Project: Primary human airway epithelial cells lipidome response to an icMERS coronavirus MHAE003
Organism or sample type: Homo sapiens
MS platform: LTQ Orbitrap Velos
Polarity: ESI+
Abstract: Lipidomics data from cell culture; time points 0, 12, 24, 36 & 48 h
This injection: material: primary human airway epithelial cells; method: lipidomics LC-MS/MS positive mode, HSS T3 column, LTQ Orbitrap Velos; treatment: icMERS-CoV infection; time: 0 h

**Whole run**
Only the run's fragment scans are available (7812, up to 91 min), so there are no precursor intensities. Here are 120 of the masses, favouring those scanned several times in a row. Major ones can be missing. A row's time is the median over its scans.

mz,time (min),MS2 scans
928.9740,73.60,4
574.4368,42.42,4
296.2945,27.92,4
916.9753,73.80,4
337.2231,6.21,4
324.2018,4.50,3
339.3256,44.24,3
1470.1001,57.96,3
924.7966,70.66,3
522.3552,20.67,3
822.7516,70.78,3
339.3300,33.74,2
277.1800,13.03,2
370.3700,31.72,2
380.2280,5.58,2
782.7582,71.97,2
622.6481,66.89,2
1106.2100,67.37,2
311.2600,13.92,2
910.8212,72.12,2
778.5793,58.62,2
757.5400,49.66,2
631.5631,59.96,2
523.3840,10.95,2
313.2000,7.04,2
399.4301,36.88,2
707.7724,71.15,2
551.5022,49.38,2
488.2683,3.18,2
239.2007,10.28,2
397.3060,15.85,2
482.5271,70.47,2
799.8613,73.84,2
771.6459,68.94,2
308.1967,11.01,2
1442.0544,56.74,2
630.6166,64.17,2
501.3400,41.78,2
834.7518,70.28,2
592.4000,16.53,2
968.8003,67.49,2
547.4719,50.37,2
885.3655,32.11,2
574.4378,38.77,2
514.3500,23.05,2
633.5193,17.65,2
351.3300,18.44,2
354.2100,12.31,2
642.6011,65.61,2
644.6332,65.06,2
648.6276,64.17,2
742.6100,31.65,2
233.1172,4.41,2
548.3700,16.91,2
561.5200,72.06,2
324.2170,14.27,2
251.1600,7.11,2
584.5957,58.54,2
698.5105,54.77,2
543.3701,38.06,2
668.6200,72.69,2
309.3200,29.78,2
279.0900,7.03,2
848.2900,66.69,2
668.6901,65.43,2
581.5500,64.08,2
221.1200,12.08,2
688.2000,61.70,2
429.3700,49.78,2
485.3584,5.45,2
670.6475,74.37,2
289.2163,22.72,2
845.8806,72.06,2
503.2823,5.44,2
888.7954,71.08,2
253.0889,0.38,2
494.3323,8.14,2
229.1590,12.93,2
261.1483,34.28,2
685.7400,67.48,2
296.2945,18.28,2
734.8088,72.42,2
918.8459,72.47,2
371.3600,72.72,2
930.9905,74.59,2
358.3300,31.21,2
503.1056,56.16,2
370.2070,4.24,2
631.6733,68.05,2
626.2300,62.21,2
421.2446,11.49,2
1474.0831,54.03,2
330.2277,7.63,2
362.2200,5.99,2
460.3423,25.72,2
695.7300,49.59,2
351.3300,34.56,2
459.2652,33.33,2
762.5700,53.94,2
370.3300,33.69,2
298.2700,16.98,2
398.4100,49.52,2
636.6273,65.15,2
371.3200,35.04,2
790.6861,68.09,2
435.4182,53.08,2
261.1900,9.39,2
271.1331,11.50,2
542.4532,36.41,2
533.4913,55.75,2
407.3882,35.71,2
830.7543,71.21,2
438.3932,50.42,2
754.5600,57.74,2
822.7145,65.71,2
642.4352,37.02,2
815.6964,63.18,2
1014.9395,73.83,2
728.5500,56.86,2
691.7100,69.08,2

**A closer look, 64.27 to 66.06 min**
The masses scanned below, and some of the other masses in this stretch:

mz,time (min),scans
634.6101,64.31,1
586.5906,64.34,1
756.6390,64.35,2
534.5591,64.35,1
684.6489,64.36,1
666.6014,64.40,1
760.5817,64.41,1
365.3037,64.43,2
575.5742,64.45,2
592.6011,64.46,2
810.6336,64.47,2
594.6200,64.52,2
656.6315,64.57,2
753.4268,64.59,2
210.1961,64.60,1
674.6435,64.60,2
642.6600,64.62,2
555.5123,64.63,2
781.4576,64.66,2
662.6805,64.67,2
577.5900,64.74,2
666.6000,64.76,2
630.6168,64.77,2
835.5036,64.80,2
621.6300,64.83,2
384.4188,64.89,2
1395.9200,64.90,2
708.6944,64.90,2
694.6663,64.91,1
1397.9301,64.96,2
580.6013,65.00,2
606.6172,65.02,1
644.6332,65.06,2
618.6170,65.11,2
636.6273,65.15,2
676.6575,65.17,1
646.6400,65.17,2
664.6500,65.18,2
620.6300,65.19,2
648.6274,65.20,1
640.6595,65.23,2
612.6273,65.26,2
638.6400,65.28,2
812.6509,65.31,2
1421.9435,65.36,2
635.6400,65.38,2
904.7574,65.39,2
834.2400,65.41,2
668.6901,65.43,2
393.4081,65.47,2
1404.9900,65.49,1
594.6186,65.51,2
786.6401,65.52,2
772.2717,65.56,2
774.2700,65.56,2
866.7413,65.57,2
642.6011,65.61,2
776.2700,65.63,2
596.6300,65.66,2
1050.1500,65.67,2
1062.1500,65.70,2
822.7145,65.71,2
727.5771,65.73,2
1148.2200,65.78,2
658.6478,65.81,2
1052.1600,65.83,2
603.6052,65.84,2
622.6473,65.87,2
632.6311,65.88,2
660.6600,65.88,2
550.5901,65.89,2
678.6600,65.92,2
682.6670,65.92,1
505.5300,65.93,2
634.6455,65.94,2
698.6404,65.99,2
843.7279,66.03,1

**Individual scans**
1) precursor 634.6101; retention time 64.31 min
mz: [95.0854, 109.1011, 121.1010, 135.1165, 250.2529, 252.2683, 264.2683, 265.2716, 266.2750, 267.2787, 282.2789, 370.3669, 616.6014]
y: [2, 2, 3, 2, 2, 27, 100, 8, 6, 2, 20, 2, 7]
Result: ceramide; Cer 18:1;O2/23:1; C41H79NO3; [M+H]+.
Annotated peaks: 252.2683 C17H34N+ | 264.2683 C18H34N+ | 282.2789 C18H36NO+ | 616.6014 C41H78NO2+ (H2O lost)

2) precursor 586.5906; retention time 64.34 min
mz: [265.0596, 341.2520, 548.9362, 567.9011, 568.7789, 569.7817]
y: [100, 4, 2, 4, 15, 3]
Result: Tentative composition C40H76NO+. Another ion of the same compound would help confirm this.

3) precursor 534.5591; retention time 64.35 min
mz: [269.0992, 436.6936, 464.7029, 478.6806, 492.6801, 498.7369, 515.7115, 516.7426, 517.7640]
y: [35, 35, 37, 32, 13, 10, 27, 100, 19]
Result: Tentative composition C36H72NO+. A better scan would help confirm this.

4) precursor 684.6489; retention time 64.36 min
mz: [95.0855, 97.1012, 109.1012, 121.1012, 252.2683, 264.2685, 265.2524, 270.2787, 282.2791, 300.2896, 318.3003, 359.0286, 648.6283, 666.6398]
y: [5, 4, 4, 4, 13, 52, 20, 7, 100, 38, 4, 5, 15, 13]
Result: The ion is C42H86NO5+. (p = 1.00).
Annotated peaks: 95.0855 C7H11+ | 97.1012 C7H13+ | 252.2683 C17H34N+ | 264.2685 C18H34N+ | 265.2524 C18H33O+ | 270.2787 C17H36NO+ | 282.2791 C18H36NO+ | 300.2896 C18H38NO2+ | 648.6283 C42H82NO3+ (2 H2O lost) | 666.6398 C42H84NO4+ (H2O lost)

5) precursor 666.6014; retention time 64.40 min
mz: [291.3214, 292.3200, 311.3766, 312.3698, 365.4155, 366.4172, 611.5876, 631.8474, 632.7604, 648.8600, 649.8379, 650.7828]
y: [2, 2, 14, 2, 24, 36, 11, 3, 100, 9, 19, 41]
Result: Tentative composition C41H80NO5+. A better scan would help confirm this. Some main peaks are unassigned, so the spectrum may be mixed.

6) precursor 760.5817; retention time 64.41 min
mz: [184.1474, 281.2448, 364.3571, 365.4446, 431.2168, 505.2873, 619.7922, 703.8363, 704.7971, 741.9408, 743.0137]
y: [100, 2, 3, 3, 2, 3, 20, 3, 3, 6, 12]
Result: Tentative composition C42H83NO8P+. A better scan would help confirm this.

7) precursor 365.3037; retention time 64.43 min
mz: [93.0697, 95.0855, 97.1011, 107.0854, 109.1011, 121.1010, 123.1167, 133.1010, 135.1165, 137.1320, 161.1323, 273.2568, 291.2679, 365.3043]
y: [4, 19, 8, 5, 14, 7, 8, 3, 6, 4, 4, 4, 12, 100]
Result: A weak lead: MG 20:2, C23H42O4, [M+H-H2O]+. (p = 0.50).
Annotated peaks: 93.0697 C7H9+ | 95.0855 C7H11+ | 97.1011 C7H13+ | 107.0854 C8H11+ | 109.1011 C8H13+ | 121.1010 C9H13+ | 123.1167 C9H15+ | 133.1010 C10H13+ | 135.1165 C10H15+ | 137.1320 C10H17+ | 161.1323 C12H17+ | 273.2568 C20H33+ (C3H8O3 lost) | 291.2679 C20H35O+ (C3H6O2 lost) | 365.3043 precursor

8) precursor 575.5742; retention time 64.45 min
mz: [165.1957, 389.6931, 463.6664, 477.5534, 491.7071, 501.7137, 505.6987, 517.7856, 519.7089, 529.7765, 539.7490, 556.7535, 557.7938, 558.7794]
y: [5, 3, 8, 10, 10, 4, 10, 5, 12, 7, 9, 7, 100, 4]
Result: The ion is C39H75O2+. Another ion of the same compound would help confirm this. Some main peaks are unassigned, so the spectrum may be mixed.

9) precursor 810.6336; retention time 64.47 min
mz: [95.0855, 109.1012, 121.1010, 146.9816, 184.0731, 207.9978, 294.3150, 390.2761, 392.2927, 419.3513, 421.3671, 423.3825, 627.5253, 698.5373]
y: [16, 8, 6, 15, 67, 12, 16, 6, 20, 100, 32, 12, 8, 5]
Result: Ion C47H89NO7P+, likely [M+H]+ of C47H88NO7P; structure open. (p = 0.95).
Annotated peaks: 95.0855 C7H11+ | 109.1012 C8H13+ | 121.1010 C9H13+ | 184.0731 C5H15NO4P+ | 294.3150 C20H40N+ | 390.2761 C20H41NO4P+ | 419.3513 C27H47O3+ | 421.3671 C27H49O3+ | 423.3825 C27H51O3+

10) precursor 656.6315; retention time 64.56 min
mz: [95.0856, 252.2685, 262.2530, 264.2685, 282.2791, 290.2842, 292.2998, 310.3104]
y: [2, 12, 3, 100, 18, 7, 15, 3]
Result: ceramide; Cer 18:1;O2/26:2; C44H83NO3; [M+H-H2O]+.
Annotated peaks: 252.2685 C17H34N+ | 264.2685 C18H34N+ | 282.2791 C18H36NO+ | 290.2842 C20H36N+ | 292.2998 C20H38N+

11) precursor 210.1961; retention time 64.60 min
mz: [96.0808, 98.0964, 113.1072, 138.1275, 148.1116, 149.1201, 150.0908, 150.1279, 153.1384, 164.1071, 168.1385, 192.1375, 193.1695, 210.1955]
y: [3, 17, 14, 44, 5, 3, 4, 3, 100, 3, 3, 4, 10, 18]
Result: Ion C12H24N3+, likely [M+H]+ of C12H23N3; structure open. (p = 0.85).
Annotated peaks: 98.0964 C6H12N+ | 113.1072 C6H13N2+ (C6H11N lost) | 138.1275 C9H16N+ (C3H8N2 lost) | 153.1384 C9H17N2+ (C3H7N lost) | 193.1695 C12H21N2+ (NH3 lost) | 210.1955 precursor

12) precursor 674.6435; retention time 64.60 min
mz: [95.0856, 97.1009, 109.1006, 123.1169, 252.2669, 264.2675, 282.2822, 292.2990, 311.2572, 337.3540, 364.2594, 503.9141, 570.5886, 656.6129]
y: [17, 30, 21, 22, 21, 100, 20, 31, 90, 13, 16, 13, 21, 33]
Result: [M+H]+ of Cer 44:3;O2, C44H83NO3. (p = 0.94).
Annotated peaks: 95.0856 C7H11+ | 97.1009 C7H13+ | 109.1006 C8H13+ | 123.1169 C9H15+ | 252.2669 C17H34N+ | 264.2675 C18H34N+ | 292.2990 C20H38N+ | 311.2572 C19H35O3+ | 656.6129 C44H80O3+•

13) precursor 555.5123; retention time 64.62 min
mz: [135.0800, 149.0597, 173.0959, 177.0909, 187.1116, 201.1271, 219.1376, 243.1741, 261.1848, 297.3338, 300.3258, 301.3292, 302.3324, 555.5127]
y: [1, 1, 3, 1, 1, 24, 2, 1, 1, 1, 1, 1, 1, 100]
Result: Ranked ion formulas (unconfirmed): C38H67O2+, score 0.82. Under C38H67O2+: assigned product ions: 243.1741 C17H23O+, 219.1376 C14H19O2+, 201.1271 C14H17O+, 173.0959 C12H13O+.

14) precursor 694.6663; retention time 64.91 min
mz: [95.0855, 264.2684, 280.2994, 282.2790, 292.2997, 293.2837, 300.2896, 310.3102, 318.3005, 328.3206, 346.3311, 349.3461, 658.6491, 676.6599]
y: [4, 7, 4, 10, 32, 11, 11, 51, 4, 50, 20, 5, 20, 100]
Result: Ion C44H88NO4+, likely [M+H]+ of C44H87NO4; structure open. (p = 0.96).
Annotated peaks: 95.0855 C7H11+ | 264.2684 C18H34N+ | 282.2790 C18H36NO+ | 292.2997 C20H38N+ | 293.2837 C20H37O+ | 300.2896 C18H38NO2+ | 310.3102 C20H40NO+ | 328.3206 C20H42NO2+ | 346.3311 C20H44NO3+ | 349.3461 C24H45O+ | 658.6491 C44H84NO2+ (2 H2O lost) | 676.6599 C44H86NO3+ (H2O lost)

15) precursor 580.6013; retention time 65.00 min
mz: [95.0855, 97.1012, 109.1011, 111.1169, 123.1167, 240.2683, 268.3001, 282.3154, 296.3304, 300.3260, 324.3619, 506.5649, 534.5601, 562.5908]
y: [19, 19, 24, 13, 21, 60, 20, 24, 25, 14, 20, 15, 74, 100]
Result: Ion C38H78NO2+, likely [M+H]+ of C38H77NO2; structure open. (p = 0.88).
Annotated peaks: 95.0855 C7H11+ | 97.1012 C7H13+ | 109.1011 C8H13+ | 111.1169 C8H15+ | 123.1167 C9H15+ | 240.2683 C16H34N+ | 268.3001 C18H38N+ | 282.3154 C19H40N+ | 296.3304 C20H42N+ | 300.3260 C19H42NO+ | 324.3619 C22H46N+ | 506.5649 C35H72N+ (C3H6O2 lost) | 534.5601 C36H72NO+ (C2H6O lost) | 562.5908 C38H76NO+ (H2O lost)

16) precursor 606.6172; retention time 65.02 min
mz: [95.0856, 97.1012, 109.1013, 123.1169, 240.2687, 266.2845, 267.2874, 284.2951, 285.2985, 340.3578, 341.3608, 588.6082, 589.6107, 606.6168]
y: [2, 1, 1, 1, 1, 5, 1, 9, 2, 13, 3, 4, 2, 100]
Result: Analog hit: Cer 40:1;O2 | [M+H]+ | delta -15.9949 | -O. Formula C40H79NO2, [M+H]+. Probably one oxygen fewer (a deoxy form); the site is not known. The formula is firmer than the structure.
Annotated peaks: 95.0856 C7H11+ | 97.1012 C7H13+ | 109.1013 C8H13+ | 123.1169 C9H15+ | 240.2687 C16H34N+ | 266.2845 C18H36N+ | 284.2951 C18H38NO+ | 340.3578 C22H46NO+ | 588.6082 C40H78NO+ (H2O lost) | 606.6168 precursor

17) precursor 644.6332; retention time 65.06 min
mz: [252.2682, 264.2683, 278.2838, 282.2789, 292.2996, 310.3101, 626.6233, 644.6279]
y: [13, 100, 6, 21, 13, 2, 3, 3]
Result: Fragments are those of a ceramide. Mass fits Cer 18:1;O2/25:1, C43H83NO3, as [M+H-H2O]+.
Annotated peaks: 252.2682 C17H34N+ | 264.2683 C18H34N+ | 278.2838 C19H36N+ | 282.2789 C18H36NO+ | 292.2996 C20H38N+ | 644.6279 precursor

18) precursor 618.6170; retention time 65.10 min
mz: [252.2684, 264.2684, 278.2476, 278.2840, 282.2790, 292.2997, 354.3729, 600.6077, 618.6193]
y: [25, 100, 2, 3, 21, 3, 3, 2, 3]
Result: Cer 18:1;O2/23:0, C41H81NO3, [M+H-H2O]+; ceramide by its class-specific fragments.
Annotated peaks: 252.2684 C17H34N+ | 264.2684 C18H34N+ | 282.2790 C18H36NO+ | 618.6193 precursor

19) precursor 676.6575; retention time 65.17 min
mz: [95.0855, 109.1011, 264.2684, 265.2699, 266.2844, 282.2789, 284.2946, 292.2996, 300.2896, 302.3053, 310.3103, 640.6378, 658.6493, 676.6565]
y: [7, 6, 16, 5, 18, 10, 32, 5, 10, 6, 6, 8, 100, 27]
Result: Ion C44H86NO3+, likely [M+H]+ of C44H85NO3; structure open. (p = 0.99). Class: Sphingolipids.
Annotated peaks: 95.0855 C7H11+ | 109.1011 C8H13+ | 264.2684 C18H34N+ | 266.2844 C18H36N+ | 282.2789 C18H36NO+ | 284.2946 C18H38NO+ | 292.2996 C20H38N+ | 300.2896 C18H38NO2+ | 302.3053 C18H40NO2+ | 310.3103 C20H40NO+ | 640.6378 C44H82NO+ (2 H2O lost) | 658.6493 C44H84NO2+ (H2O lost) | 676.6565 precursor

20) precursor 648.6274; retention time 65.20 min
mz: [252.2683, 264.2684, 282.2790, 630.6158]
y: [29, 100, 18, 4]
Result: ceramide; Cer 18:1;O2/24:1; C42H81NO3; [M+H]+. Double-bond positions are not determined.
Annotated peaks: 252.2683 C17H34N+ | 264.2684 C18H34N+ | 282.2790 C18H36NO+ | 630.6158 C42H80NO2+ (H2O lost)

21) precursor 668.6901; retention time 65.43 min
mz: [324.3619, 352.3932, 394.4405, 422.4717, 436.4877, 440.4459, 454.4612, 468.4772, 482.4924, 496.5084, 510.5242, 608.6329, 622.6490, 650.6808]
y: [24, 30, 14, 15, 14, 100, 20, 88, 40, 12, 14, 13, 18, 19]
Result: Tentative composition C43H90NO3+. (p = 0.63).
Annotated peaks: 324.3619 C22H46N+ | 352.3932 C24H50N+ | 394.4405 C27H56N+ | 422.4717 C29H60N+ | 436.4877 C30H62N+ | 440.4459 C28H58NO2+ | 454.4612 C29H60NO2+ | 468.4772 C30H62NO2+ | 482.4924 C31H64NO2+ | 496.5084 C32H66NO2+ | 510.5242 C33H68NO2+ | 608.6329 C40H82NO2+ (C3H8O lost) | 622.6490 C41H84NO2+ (C2H6O lost) | 650.6808 C43H88NO2+ (H2O lost)

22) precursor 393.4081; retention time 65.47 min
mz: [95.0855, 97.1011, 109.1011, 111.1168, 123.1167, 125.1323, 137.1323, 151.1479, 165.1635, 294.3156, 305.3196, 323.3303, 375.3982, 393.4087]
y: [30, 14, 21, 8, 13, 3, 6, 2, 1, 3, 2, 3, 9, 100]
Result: Ion C27H53O+, likely [M+H]+ of C27H52O; structure open. (p = 0.86).
Annotated peaks: 95.0855 C7H11+ | 97.1011 C7H13+ | 109.1011 C8H13+ | 111.1168 C8H15+ | 123.1167 C9H15+ | 125.1323 C9H17+ | 137.1323 C10H17+ | 151.1479 C11H19+ | 165.1635 C12H21+ | 305.3196 C22H41+ (C5H12O lost) | 323.3303 C22H43O+ (C5H10 lost) | 375.3982 C27H51+ (H2O lost) | 393.4087 precursor
Structure candidates for C27H52O [M+H]+, most likely first: heptacos-18-en-2-one, CCCCCCCCC=CCCCCCCCCCCCCCCCC(C)=O (0.09) | CCCCCCCCC=CCCCCCCCCCCCC(=O)CCCCC (in silico) (0.04) | heptacos-18-en-10-one, CCCCCCCCC=CCCCCCCCC(=O)CCCCCCCCC (0.03) | CCCCCCCCC=CCCCCCCCCCCCCCC(=O)CCC (in silico) (0.03) | other (0.81)

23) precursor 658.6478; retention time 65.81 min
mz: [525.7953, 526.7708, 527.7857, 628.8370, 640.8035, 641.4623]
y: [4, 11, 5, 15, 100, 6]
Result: The ion is C44H84NO2+. A better scan would help confirm this. Some main peaks are unassigned, so the spectrum may be mixed.

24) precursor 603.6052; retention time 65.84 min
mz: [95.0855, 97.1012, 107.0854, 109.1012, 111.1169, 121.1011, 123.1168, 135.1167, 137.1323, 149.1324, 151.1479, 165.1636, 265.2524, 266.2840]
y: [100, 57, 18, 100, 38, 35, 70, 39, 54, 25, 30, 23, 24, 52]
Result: Precursor ion composition C41H79O2+; no structure assigned.
Annotated peaks: 95.0855 C7H11+ | 97.1012 C7H13+ | 107.0854 C8H11+ | 109.1012 C8H13+ | 111.1169 C8H15+ | 121.1011 C9H13+ | 123.1168 C9H15+ | 135.1167 C10H15+ | 137.1323 C10H17+ | 149.1324 C11H17+ | 151.1479 C11H19+ | 165.1636 C12H21+ | 265.2524 C18H33O+

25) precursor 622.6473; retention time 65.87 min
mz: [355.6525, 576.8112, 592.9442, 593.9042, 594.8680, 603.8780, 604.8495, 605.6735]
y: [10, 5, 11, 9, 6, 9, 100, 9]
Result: Tentative composition C41H84NO2+. A better scan would help confirm this.

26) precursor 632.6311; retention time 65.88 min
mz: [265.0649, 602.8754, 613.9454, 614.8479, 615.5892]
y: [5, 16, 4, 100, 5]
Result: The ion is C42H82NO2+. A better scan would help confirm this. Some main peaks are unassigned, so the spectrum may be mixed.

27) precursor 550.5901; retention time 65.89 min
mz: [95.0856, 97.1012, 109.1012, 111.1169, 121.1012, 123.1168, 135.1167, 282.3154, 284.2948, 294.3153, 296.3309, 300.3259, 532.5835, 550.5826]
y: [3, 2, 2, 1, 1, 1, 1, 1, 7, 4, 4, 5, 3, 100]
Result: Ranked ion formulas (unconfirmed): C37H76NO+, score 0.86. If right, neutral C37H75NO, [M+H]+. Under C37H76NO+: peaks explained: 532.5835 C37H74N+, 300.3259 C19H42NO+, 296.3309 C20H42N+, 294.3153 C20H40N+, 284.2948 C18H38NO+, 282.3154 C19H40N+, 135.1167 C10H15+, 123.1168 C9H15+, 121.1012 C9H13+, 111.1169 C8H15+, 109.1012 C8H13+, 97.1012 C7H13+, 95.0856 C7H11+.

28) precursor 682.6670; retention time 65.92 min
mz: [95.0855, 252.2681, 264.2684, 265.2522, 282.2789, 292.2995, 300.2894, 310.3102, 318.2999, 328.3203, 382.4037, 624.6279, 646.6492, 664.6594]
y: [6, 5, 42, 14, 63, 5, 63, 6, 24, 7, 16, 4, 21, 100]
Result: Ion C43H88NO4+, likely [M+H]+ of C43H87NO4; structure open. (p = 0.99).
Annotated peaks: 95.0855 C7H11+ | 252.2681 C17H34N+ | 264.2684 C18H34N+ | 265.2522 C18H33O+ | 282.2789 C18H36NO+ | 292.2995 C20H38N+ | 300.2894 C18H38NO2+ | 310.3102 C20H40NO+ | 318.2999 C18H40NO3+ | 328.3203 C20H42NO2+ | 382.4037 C25H52NO+ | 646.6492 C43H84NO2+ (2 H2O lost) | 664.6594 C43H86NO3+ (H2O lost)

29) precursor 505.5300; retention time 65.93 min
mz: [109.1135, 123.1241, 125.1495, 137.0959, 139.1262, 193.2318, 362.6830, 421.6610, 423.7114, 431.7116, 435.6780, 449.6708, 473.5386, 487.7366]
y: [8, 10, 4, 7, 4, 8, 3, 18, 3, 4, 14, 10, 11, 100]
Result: The ion is C35H69O+. A better scan would help confirm this.

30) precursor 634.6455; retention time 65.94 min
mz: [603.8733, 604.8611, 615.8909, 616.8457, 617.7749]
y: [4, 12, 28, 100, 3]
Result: Likely inorganic or metal-containing ion. A better scan would help confirm this. (p = 0.52)

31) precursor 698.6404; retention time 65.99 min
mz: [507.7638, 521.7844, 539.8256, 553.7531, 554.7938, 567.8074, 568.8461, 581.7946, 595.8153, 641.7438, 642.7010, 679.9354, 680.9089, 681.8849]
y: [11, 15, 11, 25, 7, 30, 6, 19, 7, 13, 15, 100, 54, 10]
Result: Tentative composition C44H85NNaO3+. Another ion of the same compound would help confirm this.

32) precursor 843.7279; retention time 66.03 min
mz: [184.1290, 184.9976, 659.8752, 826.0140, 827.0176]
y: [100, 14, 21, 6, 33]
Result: Tentative composition C49H100N2O6P+. Some main peaks are unassigned, so the spectrum may be mixed.

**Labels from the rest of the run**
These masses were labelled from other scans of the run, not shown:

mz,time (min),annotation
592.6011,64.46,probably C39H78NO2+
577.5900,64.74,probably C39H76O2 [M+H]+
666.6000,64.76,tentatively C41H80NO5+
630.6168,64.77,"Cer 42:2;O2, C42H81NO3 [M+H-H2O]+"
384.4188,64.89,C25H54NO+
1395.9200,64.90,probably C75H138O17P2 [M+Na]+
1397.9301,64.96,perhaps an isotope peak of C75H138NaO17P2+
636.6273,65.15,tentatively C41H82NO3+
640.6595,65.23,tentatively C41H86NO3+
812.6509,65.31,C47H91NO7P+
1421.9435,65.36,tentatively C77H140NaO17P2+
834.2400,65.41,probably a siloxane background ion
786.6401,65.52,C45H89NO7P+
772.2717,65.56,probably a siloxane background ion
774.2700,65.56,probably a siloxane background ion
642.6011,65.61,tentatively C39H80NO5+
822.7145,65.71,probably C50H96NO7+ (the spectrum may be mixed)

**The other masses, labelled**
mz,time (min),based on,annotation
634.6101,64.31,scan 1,"Cer 18:1;O2/23:1, C41H79NO3 [M+H]+"
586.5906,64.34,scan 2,tentatively C40H76NO+
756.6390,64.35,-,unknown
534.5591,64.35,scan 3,tentatively C36H72NO+
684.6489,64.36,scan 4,C42H86NO5+
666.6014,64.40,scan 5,tentatively C41H80NO5+ (the spectrum may be mixed)
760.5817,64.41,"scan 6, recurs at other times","tentatively C42H83NO8P+ (perhaps background, or a peak's tail)"
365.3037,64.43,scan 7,"tentatively MG 20:2, C23H42O4 [M+H-H2O]+"
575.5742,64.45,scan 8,probably C39H75O2+ (the spectrum may be mixed)
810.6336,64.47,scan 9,probably C47H88NO7P [M+H]+
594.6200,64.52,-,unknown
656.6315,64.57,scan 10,"Cer 18:1;O2/26:2, C44H83NO3 [M+H-H2O]+"
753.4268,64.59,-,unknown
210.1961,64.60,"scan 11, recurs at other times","probably C12H23N3 [M+H]+ (perhaps background, or a peak's tail)"
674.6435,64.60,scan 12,"Cer 44:3;O2, C44H83NO3 [M+H]+"
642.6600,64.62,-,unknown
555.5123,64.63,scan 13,unknown
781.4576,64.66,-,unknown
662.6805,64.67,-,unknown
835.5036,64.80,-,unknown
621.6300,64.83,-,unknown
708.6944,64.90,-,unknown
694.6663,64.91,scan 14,probably C44H87NO4 [M+H]+
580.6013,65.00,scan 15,probably C38H77NO2 [M+H]+
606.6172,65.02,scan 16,probably C40H79NO2 [M+H]+
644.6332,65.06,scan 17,"Cer 18:1;O2/25:1, C43H83NO3 [M+H-H2O]+"
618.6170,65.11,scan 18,"Cer 18:1;O2/23:0, C41H81NO3 [M+H-H2O]+"
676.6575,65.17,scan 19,probably C44H85NO3 [M+H]+
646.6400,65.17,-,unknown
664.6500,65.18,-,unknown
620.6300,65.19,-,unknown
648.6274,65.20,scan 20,"Cer 18:1;O2/24:1, C42H81NO3 [M+H]+"
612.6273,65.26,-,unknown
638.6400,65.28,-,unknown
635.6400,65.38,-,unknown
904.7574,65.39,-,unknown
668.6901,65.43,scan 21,tentatively C43H90NO3+
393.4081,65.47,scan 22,probably C27H52O [M+H]+
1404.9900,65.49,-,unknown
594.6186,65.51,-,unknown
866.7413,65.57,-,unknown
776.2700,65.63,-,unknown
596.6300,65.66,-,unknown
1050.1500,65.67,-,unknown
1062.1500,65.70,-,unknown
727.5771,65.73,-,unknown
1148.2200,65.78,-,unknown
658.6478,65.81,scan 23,probably C44H84NO2+ (the spectrum may be mixed)
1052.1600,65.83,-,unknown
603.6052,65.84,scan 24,C41H79O2+
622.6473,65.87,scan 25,tentatively C41H84NO2+
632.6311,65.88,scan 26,probably C42H82NO2+ (the spectrum may be mixed)
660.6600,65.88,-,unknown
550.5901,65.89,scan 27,unknown
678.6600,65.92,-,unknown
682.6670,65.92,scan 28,probably C43H87NO4 [M+H]+
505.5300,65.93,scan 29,probably C35H69O+
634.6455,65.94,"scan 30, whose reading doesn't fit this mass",unknown
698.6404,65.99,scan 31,tentatively C44H85NNaO3+
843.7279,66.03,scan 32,tentatively C49H100N2O6P+ (the spectrum may be mixed)